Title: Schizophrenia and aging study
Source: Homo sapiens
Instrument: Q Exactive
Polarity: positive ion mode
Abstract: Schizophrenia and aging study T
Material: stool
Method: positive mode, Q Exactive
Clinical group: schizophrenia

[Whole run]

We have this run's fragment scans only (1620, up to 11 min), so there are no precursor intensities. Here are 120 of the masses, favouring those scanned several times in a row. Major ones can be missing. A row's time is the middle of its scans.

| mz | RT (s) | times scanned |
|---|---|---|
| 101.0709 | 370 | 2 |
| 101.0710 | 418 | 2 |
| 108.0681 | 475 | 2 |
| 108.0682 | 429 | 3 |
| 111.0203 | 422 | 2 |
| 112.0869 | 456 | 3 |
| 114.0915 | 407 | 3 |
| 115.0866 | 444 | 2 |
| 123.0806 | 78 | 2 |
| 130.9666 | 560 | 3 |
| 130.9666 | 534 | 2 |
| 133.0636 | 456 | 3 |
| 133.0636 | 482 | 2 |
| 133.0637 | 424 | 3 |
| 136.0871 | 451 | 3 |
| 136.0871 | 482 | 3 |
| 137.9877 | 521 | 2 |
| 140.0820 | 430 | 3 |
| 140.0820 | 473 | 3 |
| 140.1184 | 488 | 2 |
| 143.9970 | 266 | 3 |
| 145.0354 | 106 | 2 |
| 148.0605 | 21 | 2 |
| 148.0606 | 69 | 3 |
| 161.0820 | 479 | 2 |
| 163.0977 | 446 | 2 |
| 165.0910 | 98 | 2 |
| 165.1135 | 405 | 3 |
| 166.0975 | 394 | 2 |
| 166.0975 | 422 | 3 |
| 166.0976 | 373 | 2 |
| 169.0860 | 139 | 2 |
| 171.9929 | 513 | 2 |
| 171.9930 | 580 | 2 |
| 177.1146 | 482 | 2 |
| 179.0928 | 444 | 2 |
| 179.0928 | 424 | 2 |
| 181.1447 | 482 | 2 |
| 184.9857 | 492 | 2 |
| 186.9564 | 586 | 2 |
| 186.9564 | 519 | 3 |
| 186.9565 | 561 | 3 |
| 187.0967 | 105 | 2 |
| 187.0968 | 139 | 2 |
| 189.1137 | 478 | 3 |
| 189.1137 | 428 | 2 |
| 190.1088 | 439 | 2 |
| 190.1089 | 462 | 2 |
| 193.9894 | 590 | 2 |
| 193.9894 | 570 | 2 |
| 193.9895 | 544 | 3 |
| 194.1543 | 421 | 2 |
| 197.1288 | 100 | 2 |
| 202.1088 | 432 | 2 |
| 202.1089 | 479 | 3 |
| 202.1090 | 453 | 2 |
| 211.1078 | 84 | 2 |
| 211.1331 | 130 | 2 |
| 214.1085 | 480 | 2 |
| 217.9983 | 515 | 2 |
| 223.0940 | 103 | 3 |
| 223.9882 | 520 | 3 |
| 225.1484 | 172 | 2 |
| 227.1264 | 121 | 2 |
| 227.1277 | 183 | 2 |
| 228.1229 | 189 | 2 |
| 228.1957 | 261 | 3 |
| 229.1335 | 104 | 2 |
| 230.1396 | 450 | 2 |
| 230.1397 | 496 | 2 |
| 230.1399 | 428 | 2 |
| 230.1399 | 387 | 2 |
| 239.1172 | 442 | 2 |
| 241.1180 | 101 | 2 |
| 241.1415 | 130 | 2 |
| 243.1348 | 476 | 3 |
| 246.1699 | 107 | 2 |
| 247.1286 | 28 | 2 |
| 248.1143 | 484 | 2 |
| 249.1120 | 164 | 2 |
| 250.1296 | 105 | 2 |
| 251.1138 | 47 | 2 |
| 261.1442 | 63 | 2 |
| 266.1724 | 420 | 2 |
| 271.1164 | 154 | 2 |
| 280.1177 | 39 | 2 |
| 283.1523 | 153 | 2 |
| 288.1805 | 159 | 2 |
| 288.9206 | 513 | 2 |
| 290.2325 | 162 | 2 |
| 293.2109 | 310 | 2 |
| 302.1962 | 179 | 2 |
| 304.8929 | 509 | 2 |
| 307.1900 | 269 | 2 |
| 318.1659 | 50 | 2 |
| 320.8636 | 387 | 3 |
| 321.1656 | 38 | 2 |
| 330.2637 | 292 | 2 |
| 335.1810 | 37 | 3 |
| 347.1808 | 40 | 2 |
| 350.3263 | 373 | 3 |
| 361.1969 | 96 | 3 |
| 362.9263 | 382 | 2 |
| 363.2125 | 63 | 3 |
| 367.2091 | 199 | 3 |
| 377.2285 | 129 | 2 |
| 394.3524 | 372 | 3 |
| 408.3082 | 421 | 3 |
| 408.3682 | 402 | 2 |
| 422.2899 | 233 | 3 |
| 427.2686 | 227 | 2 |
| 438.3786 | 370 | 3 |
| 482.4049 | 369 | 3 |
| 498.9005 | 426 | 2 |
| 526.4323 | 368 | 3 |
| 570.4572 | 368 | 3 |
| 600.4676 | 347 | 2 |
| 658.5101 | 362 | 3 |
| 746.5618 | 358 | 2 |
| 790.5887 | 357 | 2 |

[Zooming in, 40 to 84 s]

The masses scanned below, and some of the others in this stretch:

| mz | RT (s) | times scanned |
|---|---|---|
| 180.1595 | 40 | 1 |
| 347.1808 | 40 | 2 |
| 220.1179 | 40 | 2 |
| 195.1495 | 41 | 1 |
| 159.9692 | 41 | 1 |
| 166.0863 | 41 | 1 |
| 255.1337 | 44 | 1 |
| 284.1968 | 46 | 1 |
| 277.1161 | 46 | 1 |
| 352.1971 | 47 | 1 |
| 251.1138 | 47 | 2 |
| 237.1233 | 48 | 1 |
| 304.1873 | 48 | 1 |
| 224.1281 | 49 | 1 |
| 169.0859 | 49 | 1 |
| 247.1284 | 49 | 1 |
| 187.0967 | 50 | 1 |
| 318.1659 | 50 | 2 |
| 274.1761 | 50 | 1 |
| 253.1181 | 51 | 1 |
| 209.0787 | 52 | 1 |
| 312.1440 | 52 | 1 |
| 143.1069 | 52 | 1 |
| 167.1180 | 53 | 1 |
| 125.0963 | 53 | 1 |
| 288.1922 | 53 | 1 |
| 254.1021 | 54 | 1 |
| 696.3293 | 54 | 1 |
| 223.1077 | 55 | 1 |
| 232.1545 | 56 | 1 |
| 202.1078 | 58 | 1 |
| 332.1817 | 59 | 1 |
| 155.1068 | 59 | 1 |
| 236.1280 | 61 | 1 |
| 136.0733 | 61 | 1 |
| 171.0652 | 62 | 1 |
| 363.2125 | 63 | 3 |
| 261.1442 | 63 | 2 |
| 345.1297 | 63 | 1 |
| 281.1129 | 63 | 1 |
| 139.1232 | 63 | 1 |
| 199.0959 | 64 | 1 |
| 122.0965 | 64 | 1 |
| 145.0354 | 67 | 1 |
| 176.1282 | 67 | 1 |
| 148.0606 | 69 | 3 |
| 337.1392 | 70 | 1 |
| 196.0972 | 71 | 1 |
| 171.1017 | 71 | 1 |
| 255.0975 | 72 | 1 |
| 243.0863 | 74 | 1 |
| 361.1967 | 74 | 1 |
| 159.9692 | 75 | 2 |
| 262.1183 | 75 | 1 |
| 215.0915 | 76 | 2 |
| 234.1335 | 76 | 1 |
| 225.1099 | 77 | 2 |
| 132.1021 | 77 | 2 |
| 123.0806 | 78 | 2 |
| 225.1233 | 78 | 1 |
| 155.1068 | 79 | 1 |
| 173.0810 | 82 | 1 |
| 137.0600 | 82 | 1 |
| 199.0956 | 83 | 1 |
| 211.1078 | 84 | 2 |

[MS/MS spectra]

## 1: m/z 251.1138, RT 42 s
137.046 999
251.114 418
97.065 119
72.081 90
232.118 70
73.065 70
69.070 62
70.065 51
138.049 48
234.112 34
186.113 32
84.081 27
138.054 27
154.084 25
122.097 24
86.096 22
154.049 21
C11H15N4O3+; most likely C11H14N4O3 as [M+H]+. No structure assigned.
Peaks:
69.070 = C5H9+
70.065 = C4H8N+
72.081 = C4H10N+
73.065 = C4H9O+
97.065 = C6H9O+
137.046 = C5H5N4O+
251.114 = C11H15N4O3+ precursor
Chance of each structure for C11H14N4O3 [M+H]+:
O=C(O)CCCCCn1cnc2c(=O)[nH]cnc21 (in silico): 0.18
Aristeromycin M, CC1CC(n2cnc3c(=O)[nH]cnc32)C(O)C1O: 0.06
other: 0.76

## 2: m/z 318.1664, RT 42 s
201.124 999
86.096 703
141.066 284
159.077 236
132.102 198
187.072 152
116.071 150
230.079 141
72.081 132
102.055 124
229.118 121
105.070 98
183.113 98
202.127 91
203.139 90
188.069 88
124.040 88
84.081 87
C13H24N3O6+; most likely C13H23N3O6 as [M+H]+. No structure assigned.
Peaks:
72.081 = C4H10N+
84.081 = C5H10N+
86.096 = C5H12N+
102.055 = C4H8NO2+
105.070 = C8H9+
116.071 = C5H10NO2+
124.040 = C6H6NO2+
132.102 = C6H14NO2+
141.066 = C6H9N2O2+
159.077 = C6H11N2O3+
183.113 = C9H15N2O2+
187.072 = C7H11N2O4+
201.124 = C9H17N2O3+
203.139 = C9H19N2O3+
229.118 = C10H17N2O4+ (C3H7NO2 lost)
230.079 = C10H14O6+•

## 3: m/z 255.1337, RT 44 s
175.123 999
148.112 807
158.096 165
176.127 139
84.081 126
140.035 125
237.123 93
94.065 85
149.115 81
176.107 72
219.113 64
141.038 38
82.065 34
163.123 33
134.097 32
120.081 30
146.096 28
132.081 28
[M+H]+ of C12H18N2O4; best candidate, uncertain: pyrraline, NC(CCCCn1c(C=O)ccc1CO)C(=O)O. Likely class: Carboxylic acids and derivatives.
Peaks:
84.081 = C5H10N+
94.065 = C6H8N+
140.035 = C6H6NO3+
148.112 = C10H14N+
158.096 = C11H12N+
175.123 = C11H15N2+ (CH4O4 lost)
176.107 = C11H14NO+ (CH5NO3 lost)
219.113 = C12H15N2O2+ (2 H2O lost)
237.123 = C12H17N2O3+ (H2O lost)
Chance of each structure for C12H18N2O4 [M+H]+:
pyrraline, NC(CCCCn1c(C=O)ccc1CO)C(=O)O: 0.69
NC(CCCCc1cc(CO)[nH]c1C=O)C(=O)O: 0.04
other: 0.27

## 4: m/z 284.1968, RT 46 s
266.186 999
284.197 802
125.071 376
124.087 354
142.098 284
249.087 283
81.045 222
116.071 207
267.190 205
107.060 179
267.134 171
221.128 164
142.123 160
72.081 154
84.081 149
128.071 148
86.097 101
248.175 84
C14H26N3O3+; most likely C14H25N3O3 as [M+H]+. No structure assigned.
Peaks:
72.081 = C4H10N+
81.045 = C4H5N2+
84.081 = C5H10N+
86.097 = C5H12N+
107.060 = C6H7N2+
116.071 = C5H10NO2+
124.087 = C6H10N3+
125.071 = C6H9N2O+
128.071 = C6H10NO2+
142.098 = C6H12N3O+
142.123 = C8H16NO+
221.128 = C12H17N2O2+
266.186 = C14H24N3O2+ (H2O lost)
284.197 = C14H26N3O3+ precursor
Chance of each structure for C14H25N3O3 [M+H]+:
O=C(CCCCCCCO)NC(CO)Cc1cnc[nH]1 (in silico): 0.06
CCC(O)CCCCC(=O)NC(CO)Cc1cnc[nH]1 (in silico): 0.05
other: 0.89

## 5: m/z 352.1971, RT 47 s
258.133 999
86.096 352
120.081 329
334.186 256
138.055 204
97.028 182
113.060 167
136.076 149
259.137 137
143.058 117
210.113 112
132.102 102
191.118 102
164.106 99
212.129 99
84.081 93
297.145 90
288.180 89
C15H30NO8+; most likely C15H29NO8 as [M+H]+. No structure assigned. Likely class: Carboxylic acids and derivatives.
Peaks:
84.081 = C5H10N+
86.096 = C5H12N+
97.028 = C5H5O2+
113.060 = C6H9O2+
120.081 = C8H10N+
132.102 = C6H14NO2+
136.076 = C8H10NO+
138.055 = C7H8NO2+
164.106 = C10H14NO+
258.133 = C12H20NO5+
288.180 = C14H26NO5+ (CH2O2 + H2O lost)
334.186 = C15H28NO7+ (H2O lost)

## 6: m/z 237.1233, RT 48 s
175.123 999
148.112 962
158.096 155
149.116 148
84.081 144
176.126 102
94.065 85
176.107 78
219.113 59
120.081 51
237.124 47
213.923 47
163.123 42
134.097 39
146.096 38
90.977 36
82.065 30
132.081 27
Appears at about the same time as scan 3, and the two masses fit one molecule, C12H18N2O4, as [M+H]+ there and [M+H-H2O]+ here. The ion is then C12H17N2O3+.
Peaks:
84.081 = C5H10N+
94.065 = C6H8N+
120.081 = C8H10N+
148.112 = C10H14N+ (C2H3NO3 lost)
158.096 = C11H12N+ (CH5NO3 lost)
163.123 = C10H15N2+ (C2H2O3 lost)
175.123 = C11H15N2+ (CH2O3 lost)
176.107 = C11H14NO+ (CH3NO2 lost)
219.113 = C12H15N2O2+ (H2O lost)
237.124 = C12H17N2O3+ precursor
Chance of each structure for C12H18N2O4 [M+H-H2O]+:
pyrraline, NC(CCCCn1c(C=O)ccc1CO)C(=O)O: 0.25
other: 0.75

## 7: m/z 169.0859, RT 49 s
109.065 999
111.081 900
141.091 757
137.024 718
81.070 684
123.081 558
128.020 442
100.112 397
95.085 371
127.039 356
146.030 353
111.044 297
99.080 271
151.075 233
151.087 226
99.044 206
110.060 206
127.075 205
The ion is C9H13O3+.
Peaks:
81.070 = C6H9+ (C3H4O3 lost)
95.085 = C7H11+ (C2H2O3 lost)
99.044 = C5H7O2+ (C4H6O lost)
99.080 = C6H11O+ (C3H2O2 lost)
109.065 = C7H9O+ (C2H4O2 lost)
111.044 = C6H7O2+ (C3H6O lost)
111.081 = C7H11O+ (C2H2O2 lost)
123.081 = C8H11O+ (CH2O2 lost)
127.039 = C6H7O3+ (C3H6 lost)
127.075 = C7H11O2+ (C2H2O lost)
141.091 = C8H13O2+ (CO lost)
151.075 = C9H11O2+ (H2O lost)
Chance of each structure for C9H12O3 [M+H]+:
CC12CCC(=O)C1CC(=O)OC2: 0.20
methylhexahydrophthalic anhydride, CC12CCCCC1C(=O)OC2=O: 0.19
1,2-dimethyl-6-oxabicyclo[3.2.1]octane-4,7-dione, CC1CC(=O)C2CC1(C)C(=O)O2: 0.03
other: 0.58

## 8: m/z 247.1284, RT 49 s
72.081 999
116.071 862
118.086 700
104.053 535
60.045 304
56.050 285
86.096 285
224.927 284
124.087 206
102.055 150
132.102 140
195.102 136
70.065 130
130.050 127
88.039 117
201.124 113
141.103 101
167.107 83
C10H19N2O5+; most likely C10H18N2O5 as [M+H]+. No structure assigned.
Peaks:
56.050 = C3H6N+
60.045 = C2H6NO+
70.065 = C4H8N+
72.081 = C4H10N+
86.096 = C5H12N+
88.039 = C3H6NO2+
102.055 = C4H8NO2+
116.071 = C5H10NO2+
118.086 = C5H12NO2+
130.050 = C5H8NO3+
132.102 = C6H14NO2+
141.103 = C7H13N2O+
201.124 = C9H17N2O3+ (CH2O2 lost)

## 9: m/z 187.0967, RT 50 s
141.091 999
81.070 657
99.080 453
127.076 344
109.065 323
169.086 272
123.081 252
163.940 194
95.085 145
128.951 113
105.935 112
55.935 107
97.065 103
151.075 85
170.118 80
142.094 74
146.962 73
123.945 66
C9H15O4+; most likely C9H14O4 as [M+H]+. No structure assigned.
Peaks:
81.070 = C6H9+
95.085 = C7H11+ (C2H4O4 lost)
97.065 = C6H9O+ (C3H6O3 lost)
99.080 = C6H11O+ (C3H4O3 lost)
109.065 = C7H9O+ (C2H6O3 lost)
123.081 = C8H11O+ (CH2O2 + H2O lost)
127.076 = C7H11O2+ (C2H4O2 lost)
141.091 = C8H13O2+ (CH2O2 lost)
151.075 = C9H11O2+ (2 H2O lost)
169.086 = C9H13O3+ (H2O lost)

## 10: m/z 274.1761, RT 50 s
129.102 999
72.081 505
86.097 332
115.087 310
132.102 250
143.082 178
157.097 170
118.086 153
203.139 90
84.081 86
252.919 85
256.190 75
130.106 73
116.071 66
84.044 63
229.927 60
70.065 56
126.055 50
C12H24N3O4+; most likely C12H23N3O4 as [M+H]+. No structure assigned. A better scan would help confirm this.
Peaks:
70.065 = C4H8N+
72.081 = C4H10N+
84.044 = C4H6NO+
84.081 = C5H10N+
86.097 = C5H12N+
115.087 = C5H11N2O+
116.071 = C5H10NO2+
118.086 = C5H12NO2+
126.055 = C6H8NO2+
129.102 = C6H13N2O+
132.102 = C6H14NO2+
143.082 = C6H11N2O2+
157.097 = C7H13N2O2+
203.139 = C9H19N2O3+ (C3H5NO lost)
Chance of each structure for C12H23N3O4 [M+H]+:
Gly-Val-Val, CC(C)C(NC(=O)C(NC(=O)CN)C(C)C)C(=O)O: 0.41
Val-Gly-Val, CC(C)C(N)C(=O)NCC(=O)NC(C(=O)O)C(C)C: 0.04
other: 0.55

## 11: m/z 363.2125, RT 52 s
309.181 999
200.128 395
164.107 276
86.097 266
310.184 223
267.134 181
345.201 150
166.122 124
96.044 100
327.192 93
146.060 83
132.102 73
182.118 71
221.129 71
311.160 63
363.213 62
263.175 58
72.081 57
C16H31N2O7+; most likely C16H30N2O7 as [M+H]+. No structure assigned.
Peaks:
72.081 = C4H10N+
86.097 = C5H12N+
96.044 = C5H6NO+
132.102 = C6H14NO2+
146.060 = C9H8NO+
164.107 = C10H14NO+
166.122 = C10H16NO+
182.118 = C10H16NO2+
200.128 = C10H18NO3+
263.175 = C15H23N2O2+
267.134 = C13H19N2O4+
309.181 = C16H25N2O4+ (3 H2O lost)
311.160 = C15H23N2O5+
327.192 = C16H27N2O5+ (2 H2O lost)
345.201 = C16H29N2O6+ (H2O lost)
363.213 = C16H31N2O7+ precursor

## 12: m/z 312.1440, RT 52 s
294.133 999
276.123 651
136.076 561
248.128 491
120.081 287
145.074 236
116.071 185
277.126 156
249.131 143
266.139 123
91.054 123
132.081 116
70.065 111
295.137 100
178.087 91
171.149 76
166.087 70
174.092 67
C15H22NO6+; most likely C15H21NO6 as [M+H]+. No structure assigned.
Peaks:
70.065 = C4H8N+
91.054 = C7H7+
116.071 = C5H10NO2+
120.081 = C8H10N+
132.081 = C9H10N+
136.076 = C8H10NO+
166.087 = C9H12NO2+
174.092 = C11H12NO+
178.087 = C10H12NO2+
248.128 = C14H18NO3+ (CH2O2 + H2O lost)
266.139 = C14H20NO4+ (CH2O2 lost)
276.123 = C15H18NO4+ (2 H2O lost)
294.133 = C15H20NO5+ (H2O lost)

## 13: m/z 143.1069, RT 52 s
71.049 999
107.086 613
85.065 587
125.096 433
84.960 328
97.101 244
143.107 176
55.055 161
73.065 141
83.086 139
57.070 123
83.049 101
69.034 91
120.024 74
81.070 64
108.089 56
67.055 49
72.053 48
The ion is C8H15O2+.
Peaks:
55.055 = C4H7+ (C4H8O2 lost)
57.070 = C4H9+ (C4H6O2 lost)
67.055 = C5H7+ (C3H8O2 lost)
69.034 = C4H5O+ (C4H10O lost)
71.049 = C4H7O+ (C4H8O lost)
73.065 = C4H9O+ (C4H6O lost)
81.070 = C6H9+ (C2H6O2 lost)
83.049 = C5H7O+ (C3H8O lost)
83.086 = C6H11+ (C2H4O2 lost)
85.065 = C5H9O+ (C3H6O lost)
97.101 = C7H13+ (CH2O2 lost)
107.086 = C8H11+ (2 H2O lost)
125.096 = C8H13O+ (H2O lost)
143.107 = C8H15O2+ precursor

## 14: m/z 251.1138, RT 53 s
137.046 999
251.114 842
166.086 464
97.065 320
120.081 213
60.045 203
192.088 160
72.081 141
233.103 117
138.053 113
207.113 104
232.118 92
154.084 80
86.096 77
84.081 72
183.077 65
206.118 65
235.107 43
The ion is C11H15N4O3+.
Peaks:
60.045 = C2H6NO+
72.081 = C4H10N+
84.081 = C5H10N+
86.096 = C5H12N+
97.065 = C6H9O+
120.081 = C8H10N+
137.046 = C5H5N4O+
138.053 = C5H6N4O+•
166.086 = C9H12NO2+ (C2H3N3O lost)
183.077 = C8H11N2O3+ (C3H4N2 lost)
233.103 = C11H13N4O2+ (H2O lost)
251.114 = C11H15N4O3+ precursor

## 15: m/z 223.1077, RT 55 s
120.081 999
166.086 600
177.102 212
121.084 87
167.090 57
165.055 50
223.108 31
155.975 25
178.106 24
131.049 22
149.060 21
Neutral formula C11H14N2O3 ([M+H]+); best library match Glycyl-L-phenylalanine, SMILES c1cccc(CC(NC(=O)CN)C(=O)O)c1.
Peaks:
120.081 = C8H10N+ phenylalanine immonium
131.049 = C9H7O+ (C2H8N2O2 lost)
149.060 = C9H9O2+ (piece *C(Cc1ccccc1)C(=O)O)
165.055 = C9H9O3+ (C2H6N2 lost)
166.086 = C9H12NO2+ (piece *NC(Cc1ccccc1)C(=O)O)
177.102 = C10H13N2O+ (CH2O2 lost)
223.108 = C11H15N2O3+ precursor

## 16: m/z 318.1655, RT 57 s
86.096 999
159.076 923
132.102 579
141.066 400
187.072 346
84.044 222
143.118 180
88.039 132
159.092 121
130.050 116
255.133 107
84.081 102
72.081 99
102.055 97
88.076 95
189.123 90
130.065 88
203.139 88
C13H24N3O6+; most likely C13H23N3O6 as [M+H]+. No structure assigned. Likely class: Carboxylic acids and derivatives.
Peaks:
72.081 = C4H10N+
84.044 = C4H6NO+
84.081 = C5H10N+
86.096 = C5H12N+
88.039 = C3H6NO2+
88.076 = C4H10NO+
102.055 = C4H8NO2+
130.050 = C5H8NO3+
130.065 = C9H8N+
132.102 = C6H14NO2+
141.066 = C6H9N2O2+
143.118 = C7H15N2O+
159.076 = C6H11N2O3+
159.092 = C10H11N2+
187.072 = C7H11N2O4+
189.123 = C8H17N2O3+
203.139 = C9H19N2O3+
255.133 = C12H19N2O4+ (CH5NO2 lost)
Chance of each structure for C13H23N3O6 [M+H]+:
Glu-Gly-Leu, CC(C)CC(NC(=O)CNC(=O)C(N)CCC(=O)O)C(=O)O: 0.16
Glu-Gly-Ile, CCC(C)C(NC(=O)CNC(=O)C(N)CCC(=O)O)C(=O)O: 0.08
other: 0.76

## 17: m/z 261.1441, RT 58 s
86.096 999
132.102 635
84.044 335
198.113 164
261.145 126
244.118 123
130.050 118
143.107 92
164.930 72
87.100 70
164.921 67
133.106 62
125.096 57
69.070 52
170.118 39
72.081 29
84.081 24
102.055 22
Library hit: gamma-Glutamylleucine; C11H20N2O5; [M+H]+; C(CC(C)C)(N=C(O)CCC(N)C(=O)O)C(=O)O. No standard was run, so an isomer is possible.
Peaks:
84.044 = C4H6NO+
86.096 = C5H12N+
102.055 = C4H8NO2+
130.050 = C5H8NO3+
132.102 = C6H14NO2+
170.118 = C9H16NO2+ (C2H5NO3 lost)
198.113 = C10H16NO3+ (CH5NO2 lost)
244.118 = C11H18NO5+ (NH3 lost)
261.145 = C11H21N2O5+ precursor

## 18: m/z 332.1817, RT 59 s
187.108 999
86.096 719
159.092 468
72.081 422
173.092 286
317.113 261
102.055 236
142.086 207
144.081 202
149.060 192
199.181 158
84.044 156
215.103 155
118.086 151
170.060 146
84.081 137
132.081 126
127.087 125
C14H26N3O6+; most likely C14H25N3O6 as [M+H]+. No structure assigned.
Peaks:
72.081 = C4H10N+
84.044 = C4H6NO+
84.081 = C5H10N+
86.096 = C5H12N+
102.055 = C4H8NO2+
118.086 = C5H12NO2+
127.087 = C6H11N2O+
132.081 = C9H10N+
142.086 = C7H12NO2+
144.081 = C10H10N+
149.060 = C9H9O2+
159.092 = C10H11N2+
170.060 = C11H8NO+
173.092 = C7H13N2O3+
187.108 = C8H15N2O3+
199.181 = C11H23N2O+
215.103 = C9H15N2O4+

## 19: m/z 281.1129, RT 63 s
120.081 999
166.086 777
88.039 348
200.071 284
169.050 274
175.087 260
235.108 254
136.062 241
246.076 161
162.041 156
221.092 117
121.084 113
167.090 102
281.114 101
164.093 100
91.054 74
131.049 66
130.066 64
[M+H]+ of C13H16N2O5. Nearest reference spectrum Asp-Phe, NC(CC(=O)O)C(=O)NC(Cc1ccccc1)C(=O)O; the fit is partial, so an isomer is as likely.
Peaks:
88.039 = C3H6NO2+
91.054 = C7H7+
120.081 = C8H10N+
130.066 = C9H8N+
131.049 = C9H7O+
166.086 = C9H12NO2+
175.087 = C10H11N2O+
200.071 = C12H10NO2+
221.092 = C11H13N2O3+ (C2H4O2 lost)
235.108 = C12H15N2O3+ (CH2O2 lost)
246.076 = C13H12NO4+ (H2O + NH3 lost)
281.114 = C13H17N2O5+ precursor

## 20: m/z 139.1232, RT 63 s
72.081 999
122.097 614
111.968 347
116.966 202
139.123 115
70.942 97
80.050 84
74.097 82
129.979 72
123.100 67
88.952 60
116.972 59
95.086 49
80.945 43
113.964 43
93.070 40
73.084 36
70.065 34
C8H15N2+; most likely C8H14N2 as [M+H]+. No structure assigned.
Peaks:
72.081 = C4H10N+ (C4H5N lost)
74.097 = C4H12N+ (C4H3N lost)
80.050 = C5H6N+ (C3H9N lost)
95.086 = C7H11+ (CH4N2 lost)
122.097 = C8H12N+ (NH3 lost)
139.123 = C8H15N2+ precursor
Chance of each structure for C8H14N2 [M+H]+:
4-pyrrol-1-ylbutan-1-amine, NCCCCn1cccc1: 0.41
other: 0.59

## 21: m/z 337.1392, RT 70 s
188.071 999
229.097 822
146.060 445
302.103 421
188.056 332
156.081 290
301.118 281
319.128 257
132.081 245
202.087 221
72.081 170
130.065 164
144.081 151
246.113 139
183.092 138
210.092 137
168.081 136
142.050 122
C16H21N2O6+; most likely C16H20N2O6 as [M+H]+. No structure assigned.
Peaks:
72.081 = C4H10N+
130.065 = C9H8N+
132.081 = C9H10N+
142.050 = C6H8NO3+
144.081 = C10H10N+
146.060 = C9H8NO+
156.081 = C11H10N+
168.081 = C12H10N+
183.092 = C12H11N2+
188.056 = C7H10NO5+
188.071 = C11H10NO2+
202.087 = C12H12NO2+
210.092 = C14H12NO+
229.097 = C13H13N2O2+
246.113 = C14H16NO3+ (C2H5NO3 lost)
301.118 = C16H17N2O4+ (2 H2O lost)
302.103 = C16H16NO5+ (H2O + NH3 lost)
319.128 = C16H19N2O5+ (H2O lost)

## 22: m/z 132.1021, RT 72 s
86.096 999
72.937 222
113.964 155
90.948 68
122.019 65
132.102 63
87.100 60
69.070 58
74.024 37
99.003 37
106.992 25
C6H14NO2+; most likely C6H13NO2 as [M+H]+. No structure assigned. Likely class: Carboxylic acids and derivatives.
Peaks:
69.070 = C5H9+ (CH5NO2 lost)
86.096 = C5H12N+ (CH2O2 lost)
132.102 = C6H14NO2+ precursor
Chance of each structure for C6H13NO2 [M+H]+:
Leucine, CC(C)CC(N)C(=O)O: 0.29
Isoleucine, CCC(C)C(N)C(=O)O: 0.12
Norleucine, CCCCC(N)C(=O)O: 0.05
other: 0.54

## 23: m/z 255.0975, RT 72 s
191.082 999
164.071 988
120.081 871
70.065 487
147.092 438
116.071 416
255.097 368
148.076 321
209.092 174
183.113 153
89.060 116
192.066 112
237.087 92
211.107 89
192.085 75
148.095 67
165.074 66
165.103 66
The ion is C11H15N2O5+. Likely class: Carboxylic acids and derivatives.
Peaks:
70.065 = C4H8N+
89.060 = C4H9O2+
116.071 = C5H10NO2+
120.081 = C8H10N+
147.092 = C9H11N2+
148.076 = C9H10NO+
164.071 = C9H10NO2+ (C2H5NO3 lost)
165.103 = C9H13N2O+ (C2H2O4 lost)
183.113 = C9H15N2O2+ (C2O3 lost)
191.082 = C10H11N2O2+ (CH2O2 + H2O lost)
192.066 = C10H10NO3+ (CH5NO2 lost)
209.092 = C10H13N2O3+ (CH2O2 lost)
211.107 = C10H15N2O3+ (CO2 lost)
237.087 = C11H13N2O4+ (H2O lost)
255.097 = C11H15N2O5+ precursor

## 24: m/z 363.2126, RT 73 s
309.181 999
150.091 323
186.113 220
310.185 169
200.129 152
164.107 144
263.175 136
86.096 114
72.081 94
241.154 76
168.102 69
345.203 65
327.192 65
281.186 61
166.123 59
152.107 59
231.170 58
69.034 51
C16H31N2O7+; most likely C16H30N2O7 as [M+H]+. No structure assigned.
Peaks:
69.034 = C4H5O+
72.081 = C4H10N+
86.096 = C5H12N+
150.091 = C9H12NO+
152.107 = C9H14NO+
164.107 = C10H14NO+
166.123 = C10H16NO+
168.102 = C9H14NO2+
186.113 = C9H16NO3+
200.129 = C10H18NO3+
231.170 = C11H23N2O3+
241.154 = C12H21N2O3+
263.175 = C15H23N2O2+
281.186 = C15H25N2O3+
309.181 = C16H25N2O4+ (3 H2O lost)
327.192 = C16H27N2O5+ (2 H2O lost)
345.203 = C16H29N2O6+ (H2O lost)

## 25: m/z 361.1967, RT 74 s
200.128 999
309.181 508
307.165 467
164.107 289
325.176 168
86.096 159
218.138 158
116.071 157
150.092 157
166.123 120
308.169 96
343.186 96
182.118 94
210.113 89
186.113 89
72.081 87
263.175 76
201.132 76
C16H29N2O7+; most likely C16H28N2O7 as [M+H]+. No structure assigned.
Peaks:
72.081 = C4H10N+
86.096 = C5H12N+
116.071 = C5H10NO2+
150.092 = C9H12NO+
164.107 = C10H14NO+
166.123 = C10H16NO+
182.118 = C10H16NO2+
186.113 = C9H16NO3+
200.128 = C10H18NO3+
210.113 = C11H16NO3+
218.138 = C10H20NO4+
263.175 = C15H23N2O2+
307.165 = C16H23N2O4+ (3 H2O lost)
325.176 = C16H25N2O5+ (2 H2O lost)
343.186 = C16H27N2O6+ (H2O lost)

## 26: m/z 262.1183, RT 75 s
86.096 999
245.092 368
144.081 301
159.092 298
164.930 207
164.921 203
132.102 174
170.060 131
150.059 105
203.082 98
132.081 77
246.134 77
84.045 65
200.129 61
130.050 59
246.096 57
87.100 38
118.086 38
[M+H]+ of C13H15N3O3; probably Trp-gly, NC(Cc1c[nH]c2ccccc12)C(=O)NCC(=O)O or a near isomer. Likely class: Carboxylic acids and derivatives.
Peaks:
84.045 = C4H6NO+
86.096 = C5H12N+
130.050 = C5H8NO3+
132.081 = C9H10N+
144.081 = C10H10N+
159.092 = C10H11N2+
170.060 = C11H8NO+ (C2H8N2O2 lost)
203.082 = C11H11N2O2+ (C2H5NO lost)
245.092 = C13H13N2O3+ (NH3 lost)

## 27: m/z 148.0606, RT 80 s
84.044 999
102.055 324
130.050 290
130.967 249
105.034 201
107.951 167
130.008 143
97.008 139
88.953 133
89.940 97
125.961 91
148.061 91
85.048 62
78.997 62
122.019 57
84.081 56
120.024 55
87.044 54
C5H9NO4, seen as [M+H]+; assigned to glutamic acid, NC(CCC(=O)O)C(=O)O. Likely class: Carboxylic acids and derivatives.
Peaks:
84.044 = C4H6NO+ (CH2O2 + H2O lost)
87.044 = C4H7O2+ (CH3NO2 lost)
102.055 = C4H8NO2+ (CH2O2 lost)
130.050 = C5H8NO3+ (H2O lost)
148.061 = C5H10NO4+ precursor
Chance of each structure for C5H9NO4 [M+H]+:
glutamic acid, NC(CCC(=O)O)C(=O)O: 0.93
other: 0.07

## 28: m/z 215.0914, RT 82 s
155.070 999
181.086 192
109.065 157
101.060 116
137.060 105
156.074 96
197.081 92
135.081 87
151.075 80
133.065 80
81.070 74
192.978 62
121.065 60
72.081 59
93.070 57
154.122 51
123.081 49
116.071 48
C10H15O5+; most likely C10H14O5 as [M+H]+. No structure assigned.
Peaks:
81.070 = C6H9+
93.070 = C7H9+
101.060 = C5H9O2+
109.065 = C7H9O+
121.065 = C8H9O+ (C2H6O4 lost)
123.081 = C8H11O+ (C2H4O4 lost)
133.065 = C9H9O+
135.081 = C9H11O+ (CH4O4 lost)
137.060 = C8H9O2+ (C2H6O3 lost)
151.075 = C9H11O2+ (CH2O2 + H2O lost)
155.070 = C8H11O3+ (C2H4O2 lost)
197.081 = C10H13O4+ (H2O lost)

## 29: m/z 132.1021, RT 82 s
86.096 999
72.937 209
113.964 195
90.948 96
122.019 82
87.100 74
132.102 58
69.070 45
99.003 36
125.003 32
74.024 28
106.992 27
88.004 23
C6H14NO2+; most likely C6H13NO2 as [M+H]+. No structure assigned. Likely class: Carboxylic acids and derivatives.
Peaks:
69.070 = C5H9+ (CH5NO2 lost)
86.096 = C5H12N+ (CH2O2 lost)
132.102 = C6H14NO2+ precursor
Chance of each structure for C6H13NO2 [M+H]+:
Leucine, CC(C)CC(N)C(=O)O: 0.29
Isoleucine, CCC(C)C(N)C(=O)O: 0.12
Norleucine, CCCCC(N)C(=O)O: 0.05
other: 0.54

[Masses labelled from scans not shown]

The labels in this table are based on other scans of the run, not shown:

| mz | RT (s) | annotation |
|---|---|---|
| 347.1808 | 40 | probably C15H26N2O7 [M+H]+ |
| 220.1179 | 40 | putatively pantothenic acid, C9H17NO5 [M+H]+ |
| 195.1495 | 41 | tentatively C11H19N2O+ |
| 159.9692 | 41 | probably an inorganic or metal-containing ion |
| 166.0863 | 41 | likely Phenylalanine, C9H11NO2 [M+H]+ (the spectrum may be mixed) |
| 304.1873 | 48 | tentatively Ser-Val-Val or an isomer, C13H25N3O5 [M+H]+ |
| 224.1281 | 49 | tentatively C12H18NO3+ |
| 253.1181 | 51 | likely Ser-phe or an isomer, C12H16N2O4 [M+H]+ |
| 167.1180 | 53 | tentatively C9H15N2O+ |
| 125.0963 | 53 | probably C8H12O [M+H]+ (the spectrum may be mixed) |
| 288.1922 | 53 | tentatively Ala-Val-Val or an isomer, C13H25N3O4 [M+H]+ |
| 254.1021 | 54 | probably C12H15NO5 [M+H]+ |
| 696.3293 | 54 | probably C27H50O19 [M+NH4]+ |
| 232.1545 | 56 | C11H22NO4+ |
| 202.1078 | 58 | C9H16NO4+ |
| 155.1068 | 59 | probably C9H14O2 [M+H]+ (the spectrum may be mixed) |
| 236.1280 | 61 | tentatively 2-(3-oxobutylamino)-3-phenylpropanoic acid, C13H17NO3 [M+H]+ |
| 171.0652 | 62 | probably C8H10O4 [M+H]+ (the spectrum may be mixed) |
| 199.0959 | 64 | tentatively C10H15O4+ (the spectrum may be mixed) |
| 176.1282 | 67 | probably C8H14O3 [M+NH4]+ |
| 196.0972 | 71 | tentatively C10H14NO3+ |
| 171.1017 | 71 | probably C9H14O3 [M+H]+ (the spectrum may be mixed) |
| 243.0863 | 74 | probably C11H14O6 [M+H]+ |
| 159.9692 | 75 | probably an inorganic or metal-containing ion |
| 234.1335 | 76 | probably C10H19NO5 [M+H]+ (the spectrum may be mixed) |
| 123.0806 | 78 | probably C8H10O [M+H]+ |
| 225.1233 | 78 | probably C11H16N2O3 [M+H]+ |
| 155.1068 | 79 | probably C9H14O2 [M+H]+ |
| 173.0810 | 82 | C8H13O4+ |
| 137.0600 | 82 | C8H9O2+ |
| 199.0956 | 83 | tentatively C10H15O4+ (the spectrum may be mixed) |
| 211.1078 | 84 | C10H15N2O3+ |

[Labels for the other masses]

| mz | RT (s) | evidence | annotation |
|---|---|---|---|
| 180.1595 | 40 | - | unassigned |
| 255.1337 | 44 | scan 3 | tentatively pyrraline, C12H18N2O4 [M+H]+ |
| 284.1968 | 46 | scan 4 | probably C14H25N3O3 [M+H]+ |
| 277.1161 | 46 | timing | probably [M+Na]+ of the molecule that gives 255.1337 (tentatively pyrraline) |
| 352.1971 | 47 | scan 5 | probably C15H29NO8 [M+H]+ |
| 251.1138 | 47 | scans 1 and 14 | probably C11H14N4O3 [M+H]+ |
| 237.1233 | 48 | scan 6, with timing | probably [M+H-H2O]+ of the molecule that gives 255.1337 (tentatively pyrraline) |
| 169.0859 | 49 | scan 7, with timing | probably [M+H-H2O]+ of the molecule that gives 187.0967 (C9H14O4) |
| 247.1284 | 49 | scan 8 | probably C10H18N2O5 [M+H]+ |
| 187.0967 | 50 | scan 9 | probably C9H14O4 [M+H]+ |
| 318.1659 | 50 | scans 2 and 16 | probably C13H23N3O6 [M+H]+ |
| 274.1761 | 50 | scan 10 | probably C12H23N3O4 [M+H]+ |
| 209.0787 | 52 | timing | probably [M+Na]+ of the molecule that gives 187.0967 (C9H14O4) |
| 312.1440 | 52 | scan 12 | probably C15H21NO6 [M+H]+ |
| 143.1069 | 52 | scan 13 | C8H15O2+ |
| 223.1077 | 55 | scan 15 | putatively Glycyl-L-phenylalanine, C11H14N2O3 [M+H]+ |
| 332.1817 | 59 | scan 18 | probably C14H25N3O6 [M+H]+ |
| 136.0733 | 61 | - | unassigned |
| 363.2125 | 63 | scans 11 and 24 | probably C16H30N2O7 [M+H]+ |
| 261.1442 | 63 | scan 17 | putatively gamma-Glutamylleucine or an isomer, C11H20N2O5 [M+H]+ |
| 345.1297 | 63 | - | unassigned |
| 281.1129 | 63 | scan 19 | tentatively Asp-Phe or an isomer, C13H16N2O5 [M+H]+ |
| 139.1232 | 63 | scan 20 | probably C8H14N2 [M+H]+ |
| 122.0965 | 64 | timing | probably [M+H-NH3]+ of the molecule that gives 139.1232 (C8H14N2) |
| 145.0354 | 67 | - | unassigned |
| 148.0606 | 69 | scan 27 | glutamic acid, C5H9NO4 [M+H]+ |
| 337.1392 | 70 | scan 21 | probably C16H20N2O6 [M+H]+ |
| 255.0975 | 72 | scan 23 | C11H15N2O5+ |
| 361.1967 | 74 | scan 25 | probably C16H28N2O7 [M+H]+ |
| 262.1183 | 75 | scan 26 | likely Trp-gly or an isomer, C13H15N3O3 [M+H]+ |
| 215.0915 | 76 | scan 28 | probably C10H14O5 [M+H]+ |
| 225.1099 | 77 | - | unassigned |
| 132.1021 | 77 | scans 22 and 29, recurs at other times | probably C6H13NO2 [M+H]+ (perhaps background, or a peak's tail) |

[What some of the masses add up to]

- At 44 s, 3 masses probably come from one molecule, tentatively pyrraline (C12H18N2O4): 255.1337 [M+H]+, 277.1161 [M+Na]+ and 237.1233 [M+H-H2O]+.
- At 50 s, 3 masses probably come from one molecule, C9H14O4: 187.0967 [M+H]+, 209.0787 [M+Na]+ and 169.0859 [M+H-H2O]+.
- At 63 s, 2 masses probably come from one molecule, C8H14N2: 139.1232 [M+H]+ and 122.0965 [M+H-NH3]+.